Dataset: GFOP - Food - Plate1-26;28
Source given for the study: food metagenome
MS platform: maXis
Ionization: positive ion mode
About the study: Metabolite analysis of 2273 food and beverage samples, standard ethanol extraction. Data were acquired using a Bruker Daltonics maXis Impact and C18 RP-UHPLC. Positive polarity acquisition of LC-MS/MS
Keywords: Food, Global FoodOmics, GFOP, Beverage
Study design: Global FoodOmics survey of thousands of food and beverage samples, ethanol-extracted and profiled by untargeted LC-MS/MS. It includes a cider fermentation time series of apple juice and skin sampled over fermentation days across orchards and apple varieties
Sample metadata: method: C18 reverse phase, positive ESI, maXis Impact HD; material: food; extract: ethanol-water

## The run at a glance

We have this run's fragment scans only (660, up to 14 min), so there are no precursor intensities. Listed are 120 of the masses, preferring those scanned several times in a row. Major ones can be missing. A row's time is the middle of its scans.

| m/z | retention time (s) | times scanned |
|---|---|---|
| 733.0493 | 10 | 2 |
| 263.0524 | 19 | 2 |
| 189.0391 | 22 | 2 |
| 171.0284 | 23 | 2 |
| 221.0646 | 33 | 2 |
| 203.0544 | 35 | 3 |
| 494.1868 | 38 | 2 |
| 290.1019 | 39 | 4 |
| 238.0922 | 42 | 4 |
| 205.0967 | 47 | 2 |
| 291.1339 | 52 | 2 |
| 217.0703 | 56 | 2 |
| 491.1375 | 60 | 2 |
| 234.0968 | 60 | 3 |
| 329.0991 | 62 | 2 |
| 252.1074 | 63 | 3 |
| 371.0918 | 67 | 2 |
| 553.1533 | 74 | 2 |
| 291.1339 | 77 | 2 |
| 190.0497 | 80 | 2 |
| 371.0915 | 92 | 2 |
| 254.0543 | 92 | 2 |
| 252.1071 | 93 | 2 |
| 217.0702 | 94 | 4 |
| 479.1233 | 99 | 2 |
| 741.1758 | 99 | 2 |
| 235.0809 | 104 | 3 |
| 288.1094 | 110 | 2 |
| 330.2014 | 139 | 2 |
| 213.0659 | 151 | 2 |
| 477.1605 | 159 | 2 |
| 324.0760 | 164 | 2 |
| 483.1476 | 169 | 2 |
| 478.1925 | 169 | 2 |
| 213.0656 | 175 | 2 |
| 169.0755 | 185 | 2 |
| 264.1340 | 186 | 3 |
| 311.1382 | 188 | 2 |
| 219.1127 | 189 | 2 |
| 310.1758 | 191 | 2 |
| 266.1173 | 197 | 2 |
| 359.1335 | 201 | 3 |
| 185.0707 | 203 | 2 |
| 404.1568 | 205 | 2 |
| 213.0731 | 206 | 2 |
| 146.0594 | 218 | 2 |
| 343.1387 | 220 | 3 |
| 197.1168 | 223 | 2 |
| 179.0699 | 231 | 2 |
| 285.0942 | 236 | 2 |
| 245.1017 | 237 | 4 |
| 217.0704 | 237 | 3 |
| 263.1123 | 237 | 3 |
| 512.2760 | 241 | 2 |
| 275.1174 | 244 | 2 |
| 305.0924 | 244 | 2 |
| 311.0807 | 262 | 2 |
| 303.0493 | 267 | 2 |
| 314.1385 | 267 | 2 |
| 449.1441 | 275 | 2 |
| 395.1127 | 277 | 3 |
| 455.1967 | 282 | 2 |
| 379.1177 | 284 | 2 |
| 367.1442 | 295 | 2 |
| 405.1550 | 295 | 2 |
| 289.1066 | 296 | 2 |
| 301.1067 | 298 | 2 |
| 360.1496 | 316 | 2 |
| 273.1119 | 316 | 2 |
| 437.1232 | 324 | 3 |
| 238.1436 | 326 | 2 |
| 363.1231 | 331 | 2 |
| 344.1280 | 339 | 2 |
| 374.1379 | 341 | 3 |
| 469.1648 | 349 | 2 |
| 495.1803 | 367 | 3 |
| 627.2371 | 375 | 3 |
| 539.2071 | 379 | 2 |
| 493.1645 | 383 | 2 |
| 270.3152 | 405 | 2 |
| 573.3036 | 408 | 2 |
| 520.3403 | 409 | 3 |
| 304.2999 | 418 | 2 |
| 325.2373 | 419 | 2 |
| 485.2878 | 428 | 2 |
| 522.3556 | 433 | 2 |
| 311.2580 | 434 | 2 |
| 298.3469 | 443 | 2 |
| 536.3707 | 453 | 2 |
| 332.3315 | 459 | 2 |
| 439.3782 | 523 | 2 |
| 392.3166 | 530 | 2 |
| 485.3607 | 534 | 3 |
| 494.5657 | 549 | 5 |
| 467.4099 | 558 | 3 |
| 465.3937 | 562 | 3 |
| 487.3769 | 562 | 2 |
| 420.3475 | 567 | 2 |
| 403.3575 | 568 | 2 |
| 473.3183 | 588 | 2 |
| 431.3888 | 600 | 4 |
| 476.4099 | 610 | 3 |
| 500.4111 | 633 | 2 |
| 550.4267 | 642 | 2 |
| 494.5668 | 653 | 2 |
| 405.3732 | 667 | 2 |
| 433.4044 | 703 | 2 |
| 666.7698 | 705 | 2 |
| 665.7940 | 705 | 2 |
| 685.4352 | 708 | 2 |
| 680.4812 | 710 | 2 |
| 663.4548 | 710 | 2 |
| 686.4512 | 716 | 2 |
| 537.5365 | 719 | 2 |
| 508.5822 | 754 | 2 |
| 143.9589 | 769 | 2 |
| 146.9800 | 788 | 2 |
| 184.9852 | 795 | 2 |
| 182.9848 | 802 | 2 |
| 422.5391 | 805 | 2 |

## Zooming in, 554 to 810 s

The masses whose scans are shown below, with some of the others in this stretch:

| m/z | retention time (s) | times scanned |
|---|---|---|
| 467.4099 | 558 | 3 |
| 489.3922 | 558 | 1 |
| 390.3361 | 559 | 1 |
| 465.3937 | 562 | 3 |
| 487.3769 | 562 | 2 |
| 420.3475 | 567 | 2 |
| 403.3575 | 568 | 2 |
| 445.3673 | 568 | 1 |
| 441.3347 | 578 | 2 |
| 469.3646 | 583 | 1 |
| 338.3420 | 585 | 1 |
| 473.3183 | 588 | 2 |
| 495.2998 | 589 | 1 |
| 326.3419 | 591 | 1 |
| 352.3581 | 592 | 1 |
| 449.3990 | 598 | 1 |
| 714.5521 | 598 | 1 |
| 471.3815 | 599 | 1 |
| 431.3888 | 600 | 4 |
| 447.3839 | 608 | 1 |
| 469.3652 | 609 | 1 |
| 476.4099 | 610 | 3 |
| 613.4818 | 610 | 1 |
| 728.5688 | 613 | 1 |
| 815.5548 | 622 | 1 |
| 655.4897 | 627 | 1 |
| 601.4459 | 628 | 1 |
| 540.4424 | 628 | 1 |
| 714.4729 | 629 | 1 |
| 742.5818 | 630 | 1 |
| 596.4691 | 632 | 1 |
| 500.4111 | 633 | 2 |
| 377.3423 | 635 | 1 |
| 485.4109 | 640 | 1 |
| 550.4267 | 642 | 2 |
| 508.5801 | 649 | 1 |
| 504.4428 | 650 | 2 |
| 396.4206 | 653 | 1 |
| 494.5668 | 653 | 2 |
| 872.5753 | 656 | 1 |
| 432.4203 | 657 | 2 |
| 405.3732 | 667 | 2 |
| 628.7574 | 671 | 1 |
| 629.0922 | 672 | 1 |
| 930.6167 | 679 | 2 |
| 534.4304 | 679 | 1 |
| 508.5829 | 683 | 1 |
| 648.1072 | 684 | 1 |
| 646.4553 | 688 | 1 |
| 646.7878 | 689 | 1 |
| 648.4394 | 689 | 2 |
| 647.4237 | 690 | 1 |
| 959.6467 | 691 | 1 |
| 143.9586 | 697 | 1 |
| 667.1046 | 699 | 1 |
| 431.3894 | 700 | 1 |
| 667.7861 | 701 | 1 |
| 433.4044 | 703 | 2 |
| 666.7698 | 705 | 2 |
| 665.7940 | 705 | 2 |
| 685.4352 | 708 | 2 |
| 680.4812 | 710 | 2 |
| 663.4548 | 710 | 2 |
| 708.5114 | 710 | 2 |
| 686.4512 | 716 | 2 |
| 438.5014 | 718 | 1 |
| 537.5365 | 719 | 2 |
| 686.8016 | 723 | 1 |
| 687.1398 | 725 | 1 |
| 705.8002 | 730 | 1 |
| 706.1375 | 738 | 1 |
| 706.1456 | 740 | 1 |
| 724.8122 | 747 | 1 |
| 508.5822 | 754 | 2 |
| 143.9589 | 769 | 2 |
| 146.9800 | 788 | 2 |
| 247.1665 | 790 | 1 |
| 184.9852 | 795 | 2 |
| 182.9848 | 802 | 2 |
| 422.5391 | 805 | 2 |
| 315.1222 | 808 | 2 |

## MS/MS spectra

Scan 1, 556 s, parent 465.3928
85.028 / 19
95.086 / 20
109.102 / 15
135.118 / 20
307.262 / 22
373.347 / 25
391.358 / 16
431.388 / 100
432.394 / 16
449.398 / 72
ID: Best ion formula, uncertain: C29H53O4+.

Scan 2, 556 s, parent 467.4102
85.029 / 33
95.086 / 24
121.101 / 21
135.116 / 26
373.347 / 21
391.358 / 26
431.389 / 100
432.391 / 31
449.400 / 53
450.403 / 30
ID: Likely formula C29H54O4 ([M+H]+, ion C29H55O4+).
Peaks:
m/z 85.029 C4H5O2+
m/z 95.086 C7H11+
m/z 121.101 C9H13+
m/z 135.116 C10H15+
m/z 431.389 C29H51O2+ loss of 2 H2O
m/z 449.400 C29H53O3+ loss of H2O

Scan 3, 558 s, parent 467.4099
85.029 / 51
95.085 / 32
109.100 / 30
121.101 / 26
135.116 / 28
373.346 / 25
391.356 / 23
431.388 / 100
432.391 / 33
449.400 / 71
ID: Likely formula C29H54O4 ([M+H]+, ion C29H55O4+).
Peaks:
m/z 85.029 C4H5O2+
m/z 95.085 C7H11+
m/z 109.100 C8H13+
m/z 121.101 C9H13+
m/z 135.116 C10H15+
m/z 373.346 C26H45O+
m/z 391.356 C26H47O2+ loss of C3H8O2
m/z 431.388 C29H51O2+ loss of 2 H2O

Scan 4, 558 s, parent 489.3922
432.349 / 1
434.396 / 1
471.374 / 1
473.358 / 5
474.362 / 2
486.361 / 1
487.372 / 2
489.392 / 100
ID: Elutes with scan 2, and together they fit one molecule, C29H54O4, as [M+H]+ there and [M+Na]+ here. That would make the ion C29H54NaO4+.

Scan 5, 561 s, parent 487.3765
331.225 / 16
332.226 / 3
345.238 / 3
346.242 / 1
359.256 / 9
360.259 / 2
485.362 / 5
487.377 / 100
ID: Best ion formula, uncertain: C29H52NaO4+. This ion alone may not settle the call.
Peaks:
m/z 331.225 C19H32NaO3+
m/z 345.238 C20H34NaO3+
m/z 359.256 C21H36NaO3+
m/z 487.377 C29H52NaO4+ (precursor)

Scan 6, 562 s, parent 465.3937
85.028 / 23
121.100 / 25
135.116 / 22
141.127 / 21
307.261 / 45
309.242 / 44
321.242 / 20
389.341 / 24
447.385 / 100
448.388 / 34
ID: Best ion formula, uncertain: C29H53O4+.
Peaks:
m/z 85.028 C4H5O2+
m/z 121.100 C9H13+
m/z 135.116 C10H15+
m/z 141.127 C9H17O+
m/z 307.261 C20H35O2+
m/z 309.242 C19H33O3+
m/z 321.242 C20H33O3+
m/z 389.341 C26H45O2+ loss of C3H8O2

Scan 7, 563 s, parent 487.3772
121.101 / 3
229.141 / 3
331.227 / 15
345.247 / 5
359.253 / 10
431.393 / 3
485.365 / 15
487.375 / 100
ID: Best ion formula, uncertain: C29H52NaO4+. This ion alone may not settle the call.

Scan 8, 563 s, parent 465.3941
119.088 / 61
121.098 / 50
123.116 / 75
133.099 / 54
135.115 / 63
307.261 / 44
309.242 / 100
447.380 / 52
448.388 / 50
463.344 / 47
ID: Best ion formula, uncertain: C29H53O4+.

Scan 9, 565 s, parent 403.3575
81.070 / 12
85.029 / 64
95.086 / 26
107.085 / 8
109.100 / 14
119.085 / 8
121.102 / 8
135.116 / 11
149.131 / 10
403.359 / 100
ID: Formula candidates: C27H47O2+ 0.85. Assuming C27H47O2+: peaks explained: 149.131 C11H17+, 135.116 C10H15+, 119.085 C9H11+, 109.100 C8H13+, 107.085 C8H11+, 95.086 C7H11+, 85.029 C4H5O2+, 81.070 C6H9+.

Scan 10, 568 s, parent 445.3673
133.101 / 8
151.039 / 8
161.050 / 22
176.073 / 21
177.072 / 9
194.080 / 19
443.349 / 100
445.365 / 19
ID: Small ions: 133.101 C10H13+. Formula candidates: C29H49O3+ 0.32.

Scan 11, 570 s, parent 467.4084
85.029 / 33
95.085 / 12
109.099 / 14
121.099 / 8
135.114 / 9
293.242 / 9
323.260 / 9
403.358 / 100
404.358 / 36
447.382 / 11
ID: Small ions: 95.085 C7H11+, 85.029 C4H5O2+.

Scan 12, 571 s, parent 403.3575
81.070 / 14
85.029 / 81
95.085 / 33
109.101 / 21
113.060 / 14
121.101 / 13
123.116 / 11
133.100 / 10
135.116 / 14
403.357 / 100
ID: Best ion formula, uncertain: C27H47O2+.
Peaks:
m/z 81.070 C6H9+
m/z 85.029 C4H5O2+
m/z 95.085 C7H11+
m/z 109.101 C8H13+
m/z 113.060 C6H9O2+
m/z 121.101 C9H13+
m/z 123.116 C9H15+
m/z 133.100 C10H13+
m/z 135.116 C10H15+
m/z 403.357 C27H47O2+ (precursor)

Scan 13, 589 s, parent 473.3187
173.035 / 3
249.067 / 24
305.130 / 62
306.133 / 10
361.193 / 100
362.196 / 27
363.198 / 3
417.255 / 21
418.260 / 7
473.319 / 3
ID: Likely formula C29H45O3P ([M+H]+, ion C29H46O3P+). Likely class: Benzene and substituted derivatives.
Structure candidates for C29H45O3P [M+H]+, most likely first:
CC(C)(C)c1ccc(OP(C)(=O)Oc2ccc(C(C)(C)C)cc2C(C)(C)C)c(C(C)(C)C)c1 (0.25)
bis(2,4-ditert-butylphenyl) methyl phosphite, COP(Oc1ccc(C(C)(C)C)cc1C(C)(C)C)Oc1ccc(C(C)(C)C)cc1C(C)(C)C (0.14)
Cc1cc(C(C)(C)C)c(OP(O)Oc2ccc(C(C)(C)C)cc2C(C)(C)C)c(C(C)(C)C)c1 (0.11)
none of these (0.50)
Peaks:
m/z 249.067 C13H14O3P+
m/z 305.130 C17H22O3P+
m/z 361.193 C21H30O3P+
m/z 417.255 C25H38O3P+ loss of C4H8
m/z 473.319 C29H46O3P+ (precursor)

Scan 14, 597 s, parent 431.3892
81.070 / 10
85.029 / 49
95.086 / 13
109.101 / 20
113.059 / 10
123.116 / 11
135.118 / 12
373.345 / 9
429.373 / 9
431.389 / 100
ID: Ion formula C29H51O2+; adduct and structure open.
Peaks:
m/z 81.070 C6H9+
m/z 85.029 C4H5O2+
m/z 95.086 C7H11+
m/z 109.101 C8H13+
m/z 113.059 C6H9O2+
m/z 123.116 C9H15+
m/z 373.345 C26H45O+ loss of C3H6O
m/z 431.389 C29H51O2+ (precursor)

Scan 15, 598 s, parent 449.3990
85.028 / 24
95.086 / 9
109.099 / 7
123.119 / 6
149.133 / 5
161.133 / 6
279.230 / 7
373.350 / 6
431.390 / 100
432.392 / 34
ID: Best ion formula, uncertain: C29H53O3+.

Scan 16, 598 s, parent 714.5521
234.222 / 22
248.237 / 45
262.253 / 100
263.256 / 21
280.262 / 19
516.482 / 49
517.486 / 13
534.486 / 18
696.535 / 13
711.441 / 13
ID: Ion formula C40H76NO9+; adduct and structure open. This ion alone may not settle the call.
Peaks:
m/z 248.237 C17H30N+
m/z 262.253 C18H32N+
m/z 280.262 C18H34NO+
m/z 534.486 C34H64NO3+

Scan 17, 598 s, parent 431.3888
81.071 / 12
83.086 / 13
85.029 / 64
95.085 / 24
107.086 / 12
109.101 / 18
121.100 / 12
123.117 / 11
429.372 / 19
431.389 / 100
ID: Ion formula C29H51O2+; adduct and structure open.
Peaks:
m/z 83.086 C6H11+
m/z 85.029 C4H5O2+
m/z 95.085 C7H11+
m/z 107.086 C8H11+
m/z 109.101 C8H13+
m/z 123.117 C9H15+
m/z 431.389 C29H51O2+ (precursor)

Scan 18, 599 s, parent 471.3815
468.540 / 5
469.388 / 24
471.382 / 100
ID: Best ion formula, uncertain: C29H52NaO3+. This ion alone may not settle the call.

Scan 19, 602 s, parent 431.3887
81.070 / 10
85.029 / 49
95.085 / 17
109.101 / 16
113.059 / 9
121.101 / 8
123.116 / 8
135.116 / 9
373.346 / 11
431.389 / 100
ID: Ion formula C29H51O2+; adduct and structure open.
Peaks:
m/z 81.070 C6H9+
m/z 85.029 C4H5O2+
m/z 95.085 C7H11+
m/z 109.101 C8H13+
m/z 113.059 C6H9O2+
m/z 121.101 C9H13+
m/z 123.116 C9H15+
m/z 135.116 C10H15+
m/z 373.346 C26H45O+ loss of C3H6O
m/z 431.389 C29H51O2+ (precursor)

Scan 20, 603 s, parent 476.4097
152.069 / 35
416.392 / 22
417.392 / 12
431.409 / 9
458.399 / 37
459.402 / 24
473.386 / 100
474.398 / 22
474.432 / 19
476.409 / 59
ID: Best ion formula, uncertain: C30H54NO3+.

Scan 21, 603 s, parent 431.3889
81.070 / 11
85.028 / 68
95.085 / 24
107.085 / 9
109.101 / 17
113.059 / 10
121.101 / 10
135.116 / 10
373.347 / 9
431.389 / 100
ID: Ion formula C29H51O2+; adduct and structure open.
Peaks:
m/z 81.070 C6H9+
m/z 85.028 C4H5O2+
m/z 95.085 C7H11+
m/z 107.085 C8H11+
m/z 109.101 C8H13+
m/z 113.059 C6H9O2+
m/z 121.101 C9H13+
m/z 135.116 C10H15+
m/z 373.347 C26H45O+ loss of C3H6O
m/z 431.389 C29H51O2+ (precursor)

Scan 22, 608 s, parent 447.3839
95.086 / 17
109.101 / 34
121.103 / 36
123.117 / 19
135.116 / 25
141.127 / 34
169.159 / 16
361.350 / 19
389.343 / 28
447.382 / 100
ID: Best ion formula, uncertain: C29H51O3+.

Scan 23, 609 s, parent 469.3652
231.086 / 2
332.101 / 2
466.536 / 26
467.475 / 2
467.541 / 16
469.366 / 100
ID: Best ion formula, uncertain: C29H50NaO3+. This ion alone may not settle the call.

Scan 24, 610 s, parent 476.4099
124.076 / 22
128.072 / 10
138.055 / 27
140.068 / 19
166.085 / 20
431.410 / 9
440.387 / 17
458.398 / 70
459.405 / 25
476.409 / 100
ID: Ion formula C30H54NO3+; adduct and structure open.
Peaks:
m/z 124.076 C7H10NO+
m/z 138.055 C7H8NO2+
m/z 166.085 C9H12NO2+
m/z 431.410 C29H53NO+•
m/z 440.387 C30H50NO+ loss of 2 H2O
m/z 458.398 C30H52NO2+ loss of H2O
m/z 459.405 C30H53NO2+•
m/z 476.409 C30H54NO3+ (precursor)

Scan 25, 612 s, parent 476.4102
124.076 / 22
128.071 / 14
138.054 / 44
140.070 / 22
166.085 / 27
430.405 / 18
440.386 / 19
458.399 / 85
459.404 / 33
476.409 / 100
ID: Ion formula C30H54NO3+; adduct and structure open.
Peaks:
m/z 124.076 C7H10NO+
m/z 128.071 C6H10NO2+
m/z 138.054 C7H8NO2+
m/z 140.070 C7H10NO2+
m/z 166.085 C9H12NO2+
m/z 440.386 C30H50NO+ loss of 2 H2O
m/z 458.399 C30H52NO2+ loss of H2O
m/z 476.409 C30H54NO3+ (precursor)

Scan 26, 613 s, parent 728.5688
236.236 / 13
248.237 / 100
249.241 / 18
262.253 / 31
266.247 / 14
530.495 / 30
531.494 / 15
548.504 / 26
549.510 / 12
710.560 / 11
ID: Likely formula C41H77NO9 ([M+H]+, ion C41H78NO9+).
Peaks:
m/z 236.236 C16H30N+
m/z 248.237 C17H30N+
m/z 262.253 C18H32N+
m/z 266.247 C17H32NO+
m/z 548.504 C35H66NO3+

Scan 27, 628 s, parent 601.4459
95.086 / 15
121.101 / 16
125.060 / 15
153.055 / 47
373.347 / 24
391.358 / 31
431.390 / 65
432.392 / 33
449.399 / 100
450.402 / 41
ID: Best ion formula, uncertain: C37H61O6+.
Peaks:
m/z 95.086 C7H11+
m/z 121.101 C9H13+
m/z 153.055 C8H9O3+
m/z 373.347 C26H45O+
m/z 449.399 C29H53O3+

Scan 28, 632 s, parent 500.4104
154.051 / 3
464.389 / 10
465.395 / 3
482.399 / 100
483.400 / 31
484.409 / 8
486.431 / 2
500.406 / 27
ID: Best ion formula, uncertain: C32H54NO3+.
Structure candidates for C32H53NO3 [M+H]+, most likely first:
CCCCCCC=CCCCCC(CCN)C(CC1(c2ccccc2)CCCC1)C(C(=O)O)C(C)O (0.13)
CCC(CC=CCCC1CCCCC1)CCC(CCN)C(CCc1ccccc1)C(C(=O)O)C(C)O (0.11)
CC12CCC3C(C(CCCCCCCC(=O)N4CCCCC4)CC4CC(=O)CCC43C)C1CCC2O (0.08)
CC(CCCC(C)C1CCC2C3CC=C4CC(O)CCC4(C)C3CCC12C)CC(=O)C1CCCN1O (0.03)
none of these (0.65)
Peaks:
m/z 464.389 C32H50NO+ loss of 2 H2O
m/z 482.399 C32H52NO2+ loss of H2O
m/z 500.406 C32H54NO3+ (precursor)

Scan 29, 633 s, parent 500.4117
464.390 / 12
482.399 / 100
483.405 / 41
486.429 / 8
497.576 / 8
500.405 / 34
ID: Best ion formula, uncertain: C32H54NO3+.
Structure candidates for C32H53NO3 [M+H]+, most likely first:
CCCCCCC=CCCCCC(CCN)C(CC1(c2ccccc2)CCCC1)C(C(=O)O)C(C)O (0.13)
CCC(CC=CCCC1CCCCC1)CCC(CCN)C(CCc1ccccc1)C(C(=O)O)C(C)O (0.11)
CC12CCC3C(C(CCCCCCCC(=O)N4CCCCC4)CC4CC(=O)CCC43C)C1CCC2O (0.08)
CC(CCCC(C)C1CCC2C3CC=C4CC(O)CCC4(C)C3CCC12C)CC(=O)C1CCCN1O (0.03)
none of these (0.65)
Peaks:
m/z 482.399 C32H52NO2+ loss of H2O
m/z 483.405 C32H53NO2+•
m/z 500.405 C32H54NO3+ (precursor)

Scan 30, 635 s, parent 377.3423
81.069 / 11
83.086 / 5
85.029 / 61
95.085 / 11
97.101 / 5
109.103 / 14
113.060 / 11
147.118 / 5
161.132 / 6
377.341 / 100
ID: Best ion formula, uncertain: C25H45O2+.
Structure candidates for C25H44O2 [M+H]+, most likely first:
6-methyl-2-[(Z)-nonadec-10-enyl]-2,3-dihydropyran-4-one, CCCCCCCCC=CCCCCCCCCCC1CC(=O)C=C(C)O1 (0.16)
6-methyl-2-[(E)-nonadec-2-enyl]-2,3-dihydropyran-4-one, CCCCCCCCCCCCCCCCC=CCC1CC(=O)C=C(C)O1 (0.05)
6-methyl-2-nonadec-1-enyl-2,3-dihydropyran-4-one, CCCCCCCCCCCCCCCCCC=CC1CC(=O)C=C(C)O1 (0.05)
none of these (0.74)
Peaks:
m/z 81.069 C6H9+
m/z 83.086 C6H11+
m/z 85.029 C4H5O2+
m/z 95.085 C7H11+
m/z 97.101 C7H13+
m/z 113.060 C6H9O2+
m/z 161.132 C12H17+
m/z 377.341 C25H45O2+ (precursor)

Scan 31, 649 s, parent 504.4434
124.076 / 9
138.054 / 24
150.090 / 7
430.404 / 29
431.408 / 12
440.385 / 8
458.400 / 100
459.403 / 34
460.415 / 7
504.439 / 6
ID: Precursor loses C2H6O to 458.400. Small ions: 124.076 C7H10NO+.

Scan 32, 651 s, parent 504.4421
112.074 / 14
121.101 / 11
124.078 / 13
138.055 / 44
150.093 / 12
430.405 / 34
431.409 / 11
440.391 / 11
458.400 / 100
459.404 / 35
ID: Precursor loses C2H6O to 458.400. Small ions: 138.055 C7H8NO2+, 121.101 C9H13+.

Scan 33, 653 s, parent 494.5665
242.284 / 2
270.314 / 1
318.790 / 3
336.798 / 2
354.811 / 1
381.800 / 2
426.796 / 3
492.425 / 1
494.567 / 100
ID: Reads as inorganic or metal-containing ion.

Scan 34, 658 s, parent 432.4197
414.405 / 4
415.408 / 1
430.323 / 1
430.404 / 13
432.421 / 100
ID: Best ion formula, uncertain: C29H54NO+.

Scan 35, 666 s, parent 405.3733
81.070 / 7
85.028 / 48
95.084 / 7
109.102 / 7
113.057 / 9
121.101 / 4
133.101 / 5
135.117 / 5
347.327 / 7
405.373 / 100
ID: Ion formula C27H49O2+; adduct and structure open.
Structure candidates for C27H48O2 [M+H]+, most likely first:
2-[(Z)-henicos-12-enyl]-6-methyl-2,3-dihydropyran-4-one, CCCCCCCCC=CCCCCCCCCCCCC1CC(=O)C=C(C)O1 (0.23)
none of these (0.77)
Peaks:
m/z 81.070 C6H9+
m/z 85.028 C4H5O2+
m/z 95.084 C7H11+
m/z 121.101 C9H13+
m/z 133.101 C10H13+
m/z 135.117 C10H15+
m/z 405.373 C27H49O2+ (precursor)

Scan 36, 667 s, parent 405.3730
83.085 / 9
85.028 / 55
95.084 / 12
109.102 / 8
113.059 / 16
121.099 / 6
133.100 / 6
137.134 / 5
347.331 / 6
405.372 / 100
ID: Ion formula C27H49O2+; adduct and structure open.
Structure candidates for C27H48O2 [M+H]+, most likely first:
2-[(Z)-henicos-12-enyl]-6-methyl-2,3-dihydropyran-4-one, CCCCCCCCC=CCCCCCCCCCCCC1CC(=O)C=C(C)O1 (0.23)
none of these (0.77)
Peaks:
m/z 83.085 C6H11+
m/z 85.028 C4H5O2+
m/z 113.059 C6H9O2+
m/z 133.100 C10H13+
m/z 347.331 C24H43O+ loss of C3H6O
m/z 405.372 C27H49O2+ (precursor)

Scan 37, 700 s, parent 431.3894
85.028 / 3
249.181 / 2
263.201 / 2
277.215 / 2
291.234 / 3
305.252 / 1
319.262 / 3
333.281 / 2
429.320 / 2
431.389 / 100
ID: Best ion formula, uncertain: C29H51O2+.

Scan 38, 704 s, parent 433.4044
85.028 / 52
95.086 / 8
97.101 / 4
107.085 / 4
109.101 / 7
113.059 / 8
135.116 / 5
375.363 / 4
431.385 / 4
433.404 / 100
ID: Likely formula C29H52O2 ([M+H]+, ion C29H53O2+).
Structure candidates for C29H52O2 [M+H]+, most likely first:
6-methyl-2-tricos-14-enyl-2,3-dihydropyran-4-one, CCCCCCCCC=CCCCCCCCCCCCCCC1CC(=O)C=C(C)O1 (0.18)
none of these (0.82)
Peaks:
m/z 85.028 C4H5O2+
m/z 95.086 C7H11+
m/z 97.101 C7H13+
m/z 107.085 C8H11+
m/z 109.101 C8H13+
m/z 113.059 C6H9O2+
m/z 135.116 C10H15+
m/z 375.363 C26H47O+ loss of C3H6O
m/z 433.404 C29H53O2+ (precursor)

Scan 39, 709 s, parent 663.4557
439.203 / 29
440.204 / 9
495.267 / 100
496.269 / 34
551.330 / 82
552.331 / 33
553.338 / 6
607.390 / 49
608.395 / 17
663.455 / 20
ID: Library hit: Tris(2,4-di-tert-butylphenyl)phosphate; C42H63O4P; [M+H]+; CC(C)(C)c1ccc(OP(=O)(Oc2ccc(C(C)(C)C)cc2C(C)(C)C)Oc2ccc(C(C)(C)C)cc2C(C)(C)C)c(C(C)(C)C)c1.
Peaks:
m/z 439.203 C26H32O4P+
m/z 495.267 C30H40O4P+
m/z 607.390 C38H56O4P+ loss of C4H8
m/z 663.455 C42H64O4P+ (precursor)

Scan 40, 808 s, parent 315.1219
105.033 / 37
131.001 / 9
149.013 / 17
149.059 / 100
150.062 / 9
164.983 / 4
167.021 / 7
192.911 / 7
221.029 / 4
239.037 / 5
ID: Diethylene glycol dibenzoate, O=C(OCCOCCOC(=O)c1ccccc1)c1ccccc1 or a close isomer (C18H18O5, [M+H]+).
Structure candidates for C18H18O5 [M+H]+, most likely first:
Diethylene glycol dibenzoate, O=C(OCCOCCOC(=O)c1ccccc1)c1ccccc1 (0.41)
none of these (0.59)
Peaks:
m/z 105.033 C7H5O+
m/z 149.059 C9H9O2+

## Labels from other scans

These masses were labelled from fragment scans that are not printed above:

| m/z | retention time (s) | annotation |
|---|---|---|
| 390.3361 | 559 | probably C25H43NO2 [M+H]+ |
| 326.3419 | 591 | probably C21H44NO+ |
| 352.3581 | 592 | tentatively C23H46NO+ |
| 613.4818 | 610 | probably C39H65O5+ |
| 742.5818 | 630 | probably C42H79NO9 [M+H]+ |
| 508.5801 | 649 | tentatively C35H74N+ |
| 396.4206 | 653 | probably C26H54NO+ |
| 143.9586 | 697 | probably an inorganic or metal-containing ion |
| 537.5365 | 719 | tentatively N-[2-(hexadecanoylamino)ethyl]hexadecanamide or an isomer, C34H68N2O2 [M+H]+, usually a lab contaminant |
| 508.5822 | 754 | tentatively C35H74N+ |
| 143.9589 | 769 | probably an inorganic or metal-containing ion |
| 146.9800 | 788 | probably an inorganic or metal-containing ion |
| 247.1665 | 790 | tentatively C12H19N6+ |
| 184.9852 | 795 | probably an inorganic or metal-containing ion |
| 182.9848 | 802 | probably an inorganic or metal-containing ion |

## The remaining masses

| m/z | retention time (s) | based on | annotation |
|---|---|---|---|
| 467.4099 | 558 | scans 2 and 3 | probably C29H54O4 [M+H]+ |
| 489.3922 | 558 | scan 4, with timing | probably [M+Na]+ of the molecule that gives 467.4099 (C29H54O4) |
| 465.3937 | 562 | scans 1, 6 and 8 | tentatively C29H53O4+ |
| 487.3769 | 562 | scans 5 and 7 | tentatively C29H52NaO4+ |
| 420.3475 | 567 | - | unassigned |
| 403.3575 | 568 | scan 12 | tentatively C27H47O2+ |
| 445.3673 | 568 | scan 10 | unassigned |
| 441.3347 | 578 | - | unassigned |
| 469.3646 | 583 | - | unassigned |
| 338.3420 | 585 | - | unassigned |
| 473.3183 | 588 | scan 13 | probably C29H45O3P [M+H]+ |
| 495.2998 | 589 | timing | probably [M+Na]+ of the molecule that gives 473.3183 (C29H45O3P) |
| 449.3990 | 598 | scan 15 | tentatively C29H53O3+ |
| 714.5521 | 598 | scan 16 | probably C40H76NO9+ |
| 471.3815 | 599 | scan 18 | tentatively C29H52NaO3+ |
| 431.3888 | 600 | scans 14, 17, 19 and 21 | C29H51O2+ |
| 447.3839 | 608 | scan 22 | tentatively C29H51O3+ |
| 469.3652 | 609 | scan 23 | tentatively C29H50NaO3+ |
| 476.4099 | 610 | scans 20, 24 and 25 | tentatively C30H54NO3+ |
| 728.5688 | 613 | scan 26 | probably C41H77NO9 [M+H]+ |
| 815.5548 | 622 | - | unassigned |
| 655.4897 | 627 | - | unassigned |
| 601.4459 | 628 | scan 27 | tentatively C37H61O6+ |
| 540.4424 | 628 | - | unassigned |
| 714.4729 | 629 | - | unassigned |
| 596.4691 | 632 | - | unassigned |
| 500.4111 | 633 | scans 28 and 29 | tentatively C32H54NO3+ |
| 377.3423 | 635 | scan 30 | tentatively C25H45O2+ |
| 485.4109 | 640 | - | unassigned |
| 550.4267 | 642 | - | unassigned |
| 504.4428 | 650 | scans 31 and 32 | unassigned |
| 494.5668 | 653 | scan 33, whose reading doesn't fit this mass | unassigned |
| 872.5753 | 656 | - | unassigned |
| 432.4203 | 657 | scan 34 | tentatively C29H54NO+ |
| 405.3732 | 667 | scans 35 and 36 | C27H49O2+ |
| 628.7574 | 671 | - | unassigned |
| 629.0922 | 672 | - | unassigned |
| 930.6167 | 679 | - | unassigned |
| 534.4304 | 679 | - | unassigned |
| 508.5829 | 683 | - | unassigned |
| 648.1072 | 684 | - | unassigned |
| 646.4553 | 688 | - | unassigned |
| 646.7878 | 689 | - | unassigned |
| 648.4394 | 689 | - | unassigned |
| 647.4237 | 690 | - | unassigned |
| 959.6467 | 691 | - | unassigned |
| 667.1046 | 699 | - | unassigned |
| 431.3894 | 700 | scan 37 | tentatively C29H51O2+ |
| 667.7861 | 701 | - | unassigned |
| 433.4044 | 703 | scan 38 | probably C29H52O2 [M+H]+ |
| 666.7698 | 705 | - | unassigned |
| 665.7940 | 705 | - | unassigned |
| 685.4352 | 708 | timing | probably [M+Na]+ of the molecule that gives 663.4548 (putatively Tris(2,4-di-tert-butylphenyl)phosphate), usually a lab contaminant |
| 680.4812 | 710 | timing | probably [M+NH4]+ of the molecule that gives 663.4548 (putatively Tris(2,4-di-tert-butylphenyl)phosphate), usually a lab contaminant |
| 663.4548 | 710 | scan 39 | putatively Tris(2,4-di-tert-butylphenyl)phosphate, C42H63O4P [M+H]+, usually a lab contaminant |
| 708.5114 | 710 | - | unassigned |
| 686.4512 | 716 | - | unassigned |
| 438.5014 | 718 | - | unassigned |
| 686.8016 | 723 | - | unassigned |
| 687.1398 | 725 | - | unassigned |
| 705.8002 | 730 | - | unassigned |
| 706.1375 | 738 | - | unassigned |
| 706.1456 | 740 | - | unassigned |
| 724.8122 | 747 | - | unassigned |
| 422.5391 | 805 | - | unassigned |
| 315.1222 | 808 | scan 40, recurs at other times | Diethylene glycol dibenzoate or an isomer, C18H18O5 [M+H]+, usually a lab contaminant (perhaps background, or a peak's tail) |

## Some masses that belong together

- At 558 s, 2 masses probably come from one molecule, C29H54O4: 467.4099 [M+H]+ and 489.3922 [M+Na]+.
- At 588 s, 2 masses probably come from one molecule, C29H45O3P: 473.3183 [M+H]+ and 495.2998 [M+Na]+.
- At 710 s, 3 masses probably come from one molecule, putatively Tris(2,4-di-tert-butylphenyl)phosphate (C42H63O4P), usually a lab contaminant: 663.4548 [M+H]+, 685.4352 [M+Na]+ and 680.4812 [M+NH4]+.